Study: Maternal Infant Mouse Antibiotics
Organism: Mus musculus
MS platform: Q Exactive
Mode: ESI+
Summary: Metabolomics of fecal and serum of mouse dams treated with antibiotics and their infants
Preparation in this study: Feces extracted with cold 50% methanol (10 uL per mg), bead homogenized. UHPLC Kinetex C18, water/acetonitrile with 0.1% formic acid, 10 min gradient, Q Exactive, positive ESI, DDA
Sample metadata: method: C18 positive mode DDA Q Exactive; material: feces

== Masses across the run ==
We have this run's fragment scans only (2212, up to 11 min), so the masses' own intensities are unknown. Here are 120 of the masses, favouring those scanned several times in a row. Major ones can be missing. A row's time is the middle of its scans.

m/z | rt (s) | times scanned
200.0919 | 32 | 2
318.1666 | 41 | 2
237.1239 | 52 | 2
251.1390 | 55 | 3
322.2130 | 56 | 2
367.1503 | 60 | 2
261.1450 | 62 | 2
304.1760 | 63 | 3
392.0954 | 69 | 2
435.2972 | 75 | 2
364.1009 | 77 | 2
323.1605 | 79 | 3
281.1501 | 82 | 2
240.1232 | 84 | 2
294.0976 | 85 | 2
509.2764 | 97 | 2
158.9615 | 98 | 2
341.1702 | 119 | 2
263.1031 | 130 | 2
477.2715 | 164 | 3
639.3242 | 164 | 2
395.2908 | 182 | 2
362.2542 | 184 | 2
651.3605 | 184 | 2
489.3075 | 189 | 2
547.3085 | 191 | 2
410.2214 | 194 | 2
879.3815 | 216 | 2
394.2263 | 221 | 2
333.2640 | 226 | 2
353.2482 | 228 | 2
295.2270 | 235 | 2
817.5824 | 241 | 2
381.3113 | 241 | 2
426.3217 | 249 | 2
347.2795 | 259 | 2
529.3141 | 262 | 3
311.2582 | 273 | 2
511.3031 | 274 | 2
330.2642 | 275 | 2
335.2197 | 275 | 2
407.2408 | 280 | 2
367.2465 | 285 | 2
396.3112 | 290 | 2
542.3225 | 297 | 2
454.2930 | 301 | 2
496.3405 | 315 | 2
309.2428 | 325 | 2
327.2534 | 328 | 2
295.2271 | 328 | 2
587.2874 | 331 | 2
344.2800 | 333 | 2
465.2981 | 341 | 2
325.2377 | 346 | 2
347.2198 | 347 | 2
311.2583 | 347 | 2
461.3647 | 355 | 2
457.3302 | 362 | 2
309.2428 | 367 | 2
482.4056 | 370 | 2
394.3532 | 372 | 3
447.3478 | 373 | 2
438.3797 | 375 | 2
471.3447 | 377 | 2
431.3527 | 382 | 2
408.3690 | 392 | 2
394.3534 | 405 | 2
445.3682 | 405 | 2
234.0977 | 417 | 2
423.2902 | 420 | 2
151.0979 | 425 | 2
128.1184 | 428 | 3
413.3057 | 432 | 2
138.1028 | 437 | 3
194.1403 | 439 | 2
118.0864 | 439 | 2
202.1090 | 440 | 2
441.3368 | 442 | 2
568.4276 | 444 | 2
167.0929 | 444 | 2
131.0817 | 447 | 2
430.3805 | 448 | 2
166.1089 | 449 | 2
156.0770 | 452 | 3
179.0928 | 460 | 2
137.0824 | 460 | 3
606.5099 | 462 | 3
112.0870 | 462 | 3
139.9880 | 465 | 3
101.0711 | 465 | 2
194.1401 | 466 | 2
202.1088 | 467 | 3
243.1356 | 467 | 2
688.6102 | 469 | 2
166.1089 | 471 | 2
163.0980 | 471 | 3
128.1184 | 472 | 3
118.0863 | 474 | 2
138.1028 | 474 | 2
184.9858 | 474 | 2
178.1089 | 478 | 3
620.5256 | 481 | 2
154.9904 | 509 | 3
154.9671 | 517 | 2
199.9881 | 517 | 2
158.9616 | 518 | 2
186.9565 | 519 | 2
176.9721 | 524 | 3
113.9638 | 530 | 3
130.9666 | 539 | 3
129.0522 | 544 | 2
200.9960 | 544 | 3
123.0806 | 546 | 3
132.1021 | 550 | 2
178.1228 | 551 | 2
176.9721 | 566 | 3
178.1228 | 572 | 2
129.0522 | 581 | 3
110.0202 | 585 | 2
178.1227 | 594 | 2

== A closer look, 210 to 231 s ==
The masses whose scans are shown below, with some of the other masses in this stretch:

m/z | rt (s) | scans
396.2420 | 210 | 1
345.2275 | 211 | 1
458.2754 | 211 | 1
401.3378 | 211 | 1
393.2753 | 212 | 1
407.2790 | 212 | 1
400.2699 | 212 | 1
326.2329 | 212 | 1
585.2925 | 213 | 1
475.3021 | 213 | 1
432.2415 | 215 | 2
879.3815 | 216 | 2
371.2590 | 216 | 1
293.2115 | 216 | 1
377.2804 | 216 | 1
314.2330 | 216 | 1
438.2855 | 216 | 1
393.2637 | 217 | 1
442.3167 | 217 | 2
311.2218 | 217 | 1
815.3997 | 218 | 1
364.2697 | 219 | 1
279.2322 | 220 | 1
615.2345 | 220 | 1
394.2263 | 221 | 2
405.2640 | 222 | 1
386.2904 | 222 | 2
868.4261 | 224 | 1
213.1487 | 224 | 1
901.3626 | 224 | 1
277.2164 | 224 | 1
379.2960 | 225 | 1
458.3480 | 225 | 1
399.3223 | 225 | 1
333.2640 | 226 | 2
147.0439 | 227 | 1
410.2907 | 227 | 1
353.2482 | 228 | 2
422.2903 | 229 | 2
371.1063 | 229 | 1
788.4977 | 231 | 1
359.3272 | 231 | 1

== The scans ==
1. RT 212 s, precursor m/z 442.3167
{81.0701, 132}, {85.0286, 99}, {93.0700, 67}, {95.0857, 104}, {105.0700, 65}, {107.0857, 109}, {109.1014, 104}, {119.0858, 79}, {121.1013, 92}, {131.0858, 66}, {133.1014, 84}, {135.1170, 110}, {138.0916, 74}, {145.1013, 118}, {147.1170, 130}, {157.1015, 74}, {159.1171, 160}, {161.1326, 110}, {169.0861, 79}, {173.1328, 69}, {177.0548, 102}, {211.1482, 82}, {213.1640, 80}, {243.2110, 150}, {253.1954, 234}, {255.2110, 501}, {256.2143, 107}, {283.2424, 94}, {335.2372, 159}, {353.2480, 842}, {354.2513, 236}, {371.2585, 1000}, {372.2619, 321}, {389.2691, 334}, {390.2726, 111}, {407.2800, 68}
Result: C24H44NO6+; most likely C24H40O6 as [M+NH4]+. No structure assigned.
Structure candidates for C24H40O6 [M+NH4]+, most likely first: 1b,3a,7b-Trihydroxy-5b-cholanoic acid, CC12CCC3C(C(O)CC4CC(O)CC(O)C43C)C1CCC2C(O)CCCC(=O)O 5%; CC(CC(O)C(=O)O)C1CC(O)C2C3C(O)CC4CC(O)CCC4(C)C3CCC12C 4%; CC(C(O)CC(=O)O)C1CCC2C3C(O)CC4CC(O)CCC4(C)C3CC(O)C12C 3%; none of these 88%

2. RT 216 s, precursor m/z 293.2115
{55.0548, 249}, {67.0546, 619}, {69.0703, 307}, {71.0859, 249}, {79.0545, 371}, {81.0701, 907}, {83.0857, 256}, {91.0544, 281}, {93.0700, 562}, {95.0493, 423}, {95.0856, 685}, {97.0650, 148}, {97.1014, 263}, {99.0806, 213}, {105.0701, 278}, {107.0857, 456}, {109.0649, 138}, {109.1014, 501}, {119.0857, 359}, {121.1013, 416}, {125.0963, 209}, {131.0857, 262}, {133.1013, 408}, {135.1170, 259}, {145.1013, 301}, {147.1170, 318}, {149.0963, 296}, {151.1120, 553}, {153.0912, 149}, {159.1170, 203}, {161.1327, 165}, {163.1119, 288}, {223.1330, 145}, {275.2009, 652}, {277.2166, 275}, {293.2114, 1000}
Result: Assigned product ions: 275.2009 C18H27O2+, 95.0856 C7H11+, 81.0701 C6H9+, 67.0546 C5H7+. The ion is C18H29O3+.

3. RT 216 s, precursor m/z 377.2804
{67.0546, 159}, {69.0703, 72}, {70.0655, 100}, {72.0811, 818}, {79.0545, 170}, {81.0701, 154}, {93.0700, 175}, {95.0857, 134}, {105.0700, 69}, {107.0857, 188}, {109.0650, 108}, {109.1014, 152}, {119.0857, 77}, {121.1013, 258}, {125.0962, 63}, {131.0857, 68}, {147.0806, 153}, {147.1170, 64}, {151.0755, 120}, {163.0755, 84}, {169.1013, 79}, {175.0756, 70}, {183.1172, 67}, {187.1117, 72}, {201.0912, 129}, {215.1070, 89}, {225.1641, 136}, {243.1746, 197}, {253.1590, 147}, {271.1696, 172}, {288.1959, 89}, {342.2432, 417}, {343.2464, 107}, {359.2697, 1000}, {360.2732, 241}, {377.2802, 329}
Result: Fragment formulas: 359.2697 C22H35N2O2+, 342.2432 C22H32NO2+, 72.0811 C4H10N+. C22H37N2O3+; most likely C22H36N2O3 as [M+H]+. No structure assigned.

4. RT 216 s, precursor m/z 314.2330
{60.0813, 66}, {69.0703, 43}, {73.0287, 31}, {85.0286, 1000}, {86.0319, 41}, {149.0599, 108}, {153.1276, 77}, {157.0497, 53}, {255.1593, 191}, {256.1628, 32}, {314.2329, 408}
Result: Peaks explained: 255.1593 C14H23O4+, 157.0497 C7H9O4+, 153.1276 C10H17O+, 149.0599 C9H9O2+, 85.0286 C4H5O2+, 60.0813 C3H10N+. Level 3: CAR 10:1 | C17H31NO4 | [M+H]+.

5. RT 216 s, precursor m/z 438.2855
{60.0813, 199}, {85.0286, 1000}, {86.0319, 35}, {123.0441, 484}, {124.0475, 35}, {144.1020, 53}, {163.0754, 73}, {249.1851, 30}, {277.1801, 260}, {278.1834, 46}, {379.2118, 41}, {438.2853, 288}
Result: Fragment formulas: 277.1801 C17H25O3+, 123.0441 C7H7O2+, 85.0286 C4H5O2+. Lipid: CAR 17:4;O2 (C24H39NO6, [M+H]+). The places of the oxygens and of any double bond are not determined.

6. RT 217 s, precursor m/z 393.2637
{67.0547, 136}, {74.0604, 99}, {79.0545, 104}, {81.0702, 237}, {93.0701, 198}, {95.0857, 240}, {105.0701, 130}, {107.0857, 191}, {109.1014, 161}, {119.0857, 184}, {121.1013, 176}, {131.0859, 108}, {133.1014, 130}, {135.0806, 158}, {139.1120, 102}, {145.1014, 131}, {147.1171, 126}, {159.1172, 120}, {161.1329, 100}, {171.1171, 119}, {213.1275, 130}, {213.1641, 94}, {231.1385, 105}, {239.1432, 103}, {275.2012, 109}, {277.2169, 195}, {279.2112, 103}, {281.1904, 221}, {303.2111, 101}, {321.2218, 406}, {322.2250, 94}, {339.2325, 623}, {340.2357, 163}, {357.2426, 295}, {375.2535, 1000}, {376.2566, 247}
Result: Assigned ions: 375.2535 C23H35O4+, 357.2426 C23H33O3+, 339.2325 C23H31O2+, 321.2218 C23H29O+. The ion is C23H37O5+.

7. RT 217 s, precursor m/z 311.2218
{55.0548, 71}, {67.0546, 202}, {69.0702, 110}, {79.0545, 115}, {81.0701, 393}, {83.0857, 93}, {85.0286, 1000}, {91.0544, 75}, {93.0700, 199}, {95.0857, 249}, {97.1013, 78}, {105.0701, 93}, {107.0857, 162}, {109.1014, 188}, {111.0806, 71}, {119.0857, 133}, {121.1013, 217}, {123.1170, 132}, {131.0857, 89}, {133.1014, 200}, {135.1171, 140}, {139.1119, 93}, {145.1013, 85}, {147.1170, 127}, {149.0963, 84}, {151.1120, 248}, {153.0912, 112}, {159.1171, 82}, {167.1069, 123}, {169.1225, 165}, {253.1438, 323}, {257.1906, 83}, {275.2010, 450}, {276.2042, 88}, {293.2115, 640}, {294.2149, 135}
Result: Fragments: 293.2115 C18H29O3+, 275.2010 C18H27O2+, 253.1438 C14H21O4+, 95.0857 C7H11+, 85.0286 C4H5O2+, 81.0701 C6H9+. The ion is C18H31O4+.

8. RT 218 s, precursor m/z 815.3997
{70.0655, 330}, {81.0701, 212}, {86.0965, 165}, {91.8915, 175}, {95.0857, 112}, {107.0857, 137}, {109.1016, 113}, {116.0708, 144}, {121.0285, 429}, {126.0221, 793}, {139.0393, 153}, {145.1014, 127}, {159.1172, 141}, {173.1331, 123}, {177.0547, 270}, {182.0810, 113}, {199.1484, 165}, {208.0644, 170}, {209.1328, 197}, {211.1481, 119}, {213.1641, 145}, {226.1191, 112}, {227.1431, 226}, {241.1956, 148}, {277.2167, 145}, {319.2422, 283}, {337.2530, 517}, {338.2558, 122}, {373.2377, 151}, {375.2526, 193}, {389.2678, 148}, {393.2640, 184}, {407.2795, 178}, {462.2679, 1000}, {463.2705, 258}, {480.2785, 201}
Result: Best ion formula, uncertain: C46H56N4NaO8+. Another ion of the same compound would help confirm this.

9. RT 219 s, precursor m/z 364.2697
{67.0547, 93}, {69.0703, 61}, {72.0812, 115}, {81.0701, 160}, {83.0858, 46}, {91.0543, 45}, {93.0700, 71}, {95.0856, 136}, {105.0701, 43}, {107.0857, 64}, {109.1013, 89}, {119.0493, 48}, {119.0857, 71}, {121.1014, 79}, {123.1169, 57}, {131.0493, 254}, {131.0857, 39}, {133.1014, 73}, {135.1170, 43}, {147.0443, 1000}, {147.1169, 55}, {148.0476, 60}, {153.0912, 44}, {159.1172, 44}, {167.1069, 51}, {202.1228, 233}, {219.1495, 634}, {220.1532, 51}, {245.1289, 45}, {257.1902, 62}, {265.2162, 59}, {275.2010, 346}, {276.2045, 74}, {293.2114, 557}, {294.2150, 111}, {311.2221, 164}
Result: Fragments: 293.2114 C18H29O3+, 275.2010 C18H27O2+, 147.0443 C9H7O2+, 131.0493 C9H7O+. C18H38NO6+; most likely C18H34O6 as [M+NH4]+. No structure assigned.

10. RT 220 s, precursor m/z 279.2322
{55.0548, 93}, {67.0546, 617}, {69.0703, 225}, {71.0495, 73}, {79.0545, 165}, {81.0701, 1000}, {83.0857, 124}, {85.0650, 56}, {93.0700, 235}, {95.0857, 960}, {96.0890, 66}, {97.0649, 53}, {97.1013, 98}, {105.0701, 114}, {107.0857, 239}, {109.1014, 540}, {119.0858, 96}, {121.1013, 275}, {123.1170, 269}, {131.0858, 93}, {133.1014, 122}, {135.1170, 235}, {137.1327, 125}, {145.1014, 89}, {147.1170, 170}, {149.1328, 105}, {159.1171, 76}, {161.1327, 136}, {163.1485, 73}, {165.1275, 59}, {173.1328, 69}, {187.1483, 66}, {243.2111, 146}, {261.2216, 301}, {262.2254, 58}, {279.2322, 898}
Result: Assigned product ions: 95.0857 C7H11+, 81.0701 C6H9+. The ion is C18H31O2+.

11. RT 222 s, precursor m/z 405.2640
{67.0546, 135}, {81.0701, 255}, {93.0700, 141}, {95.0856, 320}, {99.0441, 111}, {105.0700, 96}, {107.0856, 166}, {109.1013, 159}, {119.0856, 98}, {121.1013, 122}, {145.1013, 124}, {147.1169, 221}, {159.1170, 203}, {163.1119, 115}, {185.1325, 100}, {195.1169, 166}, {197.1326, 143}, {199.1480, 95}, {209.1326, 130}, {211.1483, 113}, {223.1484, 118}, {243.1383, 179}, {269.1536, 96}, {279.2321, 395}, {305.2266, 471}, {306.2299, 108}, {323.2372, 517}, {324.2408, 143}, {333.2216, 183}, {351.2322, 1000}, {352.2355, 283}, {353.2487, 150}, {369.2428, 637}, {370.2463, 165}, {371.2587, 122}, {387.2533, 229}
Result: Fragment formulas: 387.2533 C24H35O4+, 369.2428 C24H33O3+, 351.2322 C24H31O2+, 323.2372 C23H31O+, 305.2266 C23H29+, 95.0856 C7H11+. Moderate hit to 3a-7,12-diketo-cholanic-acid, CC(CCC(=O)O)C1CCC2C3C(=O)CC4CC(O)CCC4(C)C3CC(=O)C12C; C24H36O5 as [M+H]+. The formula is firmer than the structure.

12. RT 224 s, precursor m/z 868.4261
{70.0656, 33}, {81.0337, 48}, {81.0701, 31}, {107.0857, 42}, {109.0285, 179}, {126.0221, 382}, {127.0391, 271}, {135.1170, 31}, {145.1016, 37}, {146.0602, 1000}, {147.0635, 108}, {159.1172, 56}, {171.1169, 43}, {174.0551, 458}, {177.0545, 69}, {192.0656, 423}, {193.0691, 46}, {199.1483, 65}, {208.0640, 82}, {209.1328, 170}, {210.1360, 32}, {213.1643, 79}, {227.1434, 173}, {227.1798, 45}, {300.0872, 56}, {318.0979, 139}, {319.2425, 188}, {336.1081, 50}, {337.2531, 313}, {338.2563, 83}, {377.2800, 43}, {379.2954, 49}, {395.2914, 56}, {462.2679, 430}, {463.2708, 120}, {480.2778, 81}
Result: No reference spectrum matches. No confident formula. Fragments with one fitting formula: 159.1172 C12H15+, 127.0391 C6H7O3+, 109.0285 C6H5O2+.

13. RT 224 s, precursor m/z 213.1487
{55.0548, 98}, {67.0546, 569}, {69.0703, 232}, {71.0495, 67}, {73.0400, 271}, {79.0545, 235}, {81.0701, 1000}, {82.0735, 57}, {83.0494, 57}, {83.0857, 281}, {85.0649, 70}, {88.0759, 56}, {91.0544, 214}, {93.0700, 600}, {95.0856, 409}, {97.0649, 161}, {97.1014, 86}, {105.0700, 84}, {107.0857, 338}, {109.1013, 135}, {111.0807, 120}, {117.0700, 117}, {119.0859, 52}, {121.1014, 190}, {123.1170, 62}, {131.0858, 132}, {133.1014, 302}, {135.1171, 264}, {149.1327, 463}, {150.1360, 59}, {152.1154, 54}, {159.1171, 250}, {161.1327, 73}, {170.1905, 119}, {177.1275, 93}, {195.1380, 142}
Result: Fragment formulas: 149.1327 C11H17+, 107.0857 C8H11+, 95.0856 C7H11+, 93.0700 C7H9+, 81.0701 C6H9+, 67.0546 C5H7+. The ion is C12H21O3+.

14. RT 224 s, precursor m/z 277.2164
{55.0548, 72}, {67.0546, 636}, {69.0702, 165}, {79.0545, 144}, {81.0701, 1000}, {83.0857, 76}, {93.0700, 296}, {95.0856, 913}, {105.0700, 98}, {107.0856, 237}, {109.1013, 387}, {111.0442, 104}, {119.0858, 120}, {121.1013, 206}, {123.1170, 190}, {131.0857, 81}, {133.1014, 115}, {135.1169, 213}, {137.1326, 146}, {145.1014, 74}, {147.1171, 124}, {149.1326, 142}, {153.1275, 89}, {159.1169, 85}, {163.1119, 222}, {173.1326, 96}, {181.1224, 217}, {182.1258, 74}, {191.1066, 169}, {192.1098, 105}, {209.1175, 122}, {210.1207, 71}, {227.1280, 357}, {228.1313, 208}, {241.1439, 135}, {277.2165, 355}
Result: The ion is C18H29O2+.

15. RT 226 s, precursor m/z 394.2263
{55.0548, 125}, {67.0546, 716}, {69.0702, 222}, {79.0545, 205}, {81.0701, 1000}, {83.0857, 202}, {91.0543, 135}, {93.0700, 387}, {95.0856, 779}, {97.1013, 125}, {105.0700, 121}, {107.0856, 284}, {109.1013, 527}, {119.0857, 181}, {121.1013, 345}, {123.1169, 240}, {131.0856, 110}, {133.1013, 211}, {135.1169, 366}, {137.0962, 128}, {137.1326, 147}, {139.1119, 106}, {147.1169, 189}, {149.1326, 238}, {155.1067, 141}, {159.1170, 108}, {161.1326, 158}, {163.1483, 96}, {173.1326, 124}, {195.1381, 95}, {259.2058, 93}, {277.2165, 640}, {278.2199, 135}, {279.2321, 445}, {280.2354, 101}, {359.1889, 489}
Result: Fragment formulas: 359.1889 C18H31O5S+, 109.1013 C8H13+, 95.0856 C7H11+, 93.0700 C7H9+, 81.0701 C6H9+, 67.0546 C5H7+. C18H36NO6S+; most likely C18H32O6S as [M+NH4]+. No structure assigned.

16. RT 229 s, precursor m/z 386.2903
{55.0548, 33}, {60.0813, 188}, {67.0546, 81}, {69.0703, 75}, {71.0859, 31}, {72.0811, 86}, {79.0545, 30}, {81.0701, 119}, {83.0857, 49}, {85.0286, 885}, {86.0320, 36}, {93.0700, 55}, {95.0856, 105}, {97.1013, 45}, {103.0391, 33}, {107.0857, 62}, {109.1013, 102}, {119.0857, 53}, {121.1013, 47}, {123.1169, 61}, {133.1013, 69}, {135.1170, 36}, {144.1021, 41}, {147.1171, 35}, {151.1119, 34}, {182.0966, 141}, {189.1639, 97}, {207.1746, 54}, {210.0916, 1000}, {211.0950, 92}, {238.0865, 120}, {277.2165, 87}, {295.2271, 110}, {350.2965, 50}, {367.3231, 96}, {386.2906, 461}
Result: Peaks explained: 295.2271 C18H31O3+, 182.0966 C13H12N+, 95.0856 C7H11+, 85.0286 C4H5O2+, 81.0701 C6H9+, 60.0813 C3H10N+. acylcarnitine; CAR 14:1;O; C21H39NO5; [M+H]+.

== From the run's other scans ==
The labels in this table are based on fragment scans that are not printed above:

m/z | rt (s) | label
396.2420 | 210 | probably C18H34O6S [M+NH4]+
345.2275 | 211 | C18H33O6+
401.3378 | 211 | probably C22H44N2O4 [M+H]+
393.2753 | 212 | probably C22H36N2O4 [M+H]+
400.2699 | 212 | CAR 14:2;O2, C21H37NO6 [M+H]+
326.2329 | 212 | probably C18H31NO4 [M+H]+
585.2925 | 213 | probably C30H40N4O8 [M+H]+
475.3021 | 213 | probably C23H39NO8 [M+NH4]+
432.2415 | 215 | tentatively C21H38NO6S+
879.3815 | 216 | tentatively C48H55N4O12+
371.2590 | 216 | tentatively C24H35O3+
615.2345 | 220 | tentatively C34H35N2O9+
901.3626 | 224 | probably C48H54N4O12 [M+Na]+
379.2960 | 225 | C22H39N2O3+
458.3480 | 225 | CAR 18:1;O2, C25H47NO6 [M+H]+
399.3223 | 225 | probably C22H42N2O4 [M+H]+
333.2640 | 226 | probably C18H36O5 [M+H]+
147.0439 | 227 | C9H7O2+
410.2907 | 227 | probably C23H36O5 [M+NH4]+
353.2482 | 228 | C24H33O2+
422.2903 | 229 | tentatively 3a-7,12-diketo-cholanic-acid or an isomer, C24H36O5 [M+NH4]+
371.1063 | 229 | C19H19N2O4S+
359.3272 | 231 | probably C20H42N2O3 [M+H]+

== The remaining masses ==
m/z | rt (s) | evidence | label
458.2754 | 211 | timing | probably [M+H]+ of the molecule that gives 475.3021 (C23H39NO8)
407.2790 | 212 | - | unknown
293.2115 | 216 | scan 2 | C18H29O3+
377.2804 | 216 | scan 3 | probably C22H36N2O3 [M+H]+
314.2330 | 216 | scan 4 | CAR 10:1, C17H31NO4 [M+H]+
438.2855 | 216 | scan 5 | CAR 17:4;O2, C24H39NO6 [M+H]+
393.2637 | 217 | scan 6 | C23H37O5+
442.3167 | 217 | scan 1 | probably C24H40O6 [M+NH4]+
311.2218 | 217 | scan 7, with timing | probably [M+H-2H2O]+ of the molecule that gives 364.2697 (C18H34O6)
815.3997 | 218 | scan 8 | tentatively C46H56N4NaO8+
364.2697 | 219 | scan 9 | probably C18H34O6 [M+NH4]+
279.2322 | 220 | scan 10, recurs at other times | C18H31O2+ (perhaps background, or a peak's tail)
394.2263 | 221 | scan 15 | probably C18H32O6S [M+NH4]+
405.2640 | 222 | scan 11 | tentatively 3a-7,12-diketo-cholanic-acid or an isomer, C24H36O5 [M+H]+
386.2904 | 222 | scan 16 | CAR 14:1;O, C21H39NO5 [M+H]+
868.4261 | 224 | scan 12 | unknown
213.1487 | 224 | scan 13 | C12H21O3+
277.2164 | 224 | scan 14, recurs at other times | C18H29O2+ (perhaps background, or a peak's tail)
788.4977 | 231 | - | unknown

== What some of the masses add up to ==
- At 213 s, 2 masses probably come from one molecule, C23H39NO8: 475.3021 [M+NH4]+ and 458.2754 [M+H]+.
- At 219 s, 2 masses probably come from one molecule, C18H34O6: 364.2697 [M+NH4]+ and 311.2218 [M+H-2H2O]+.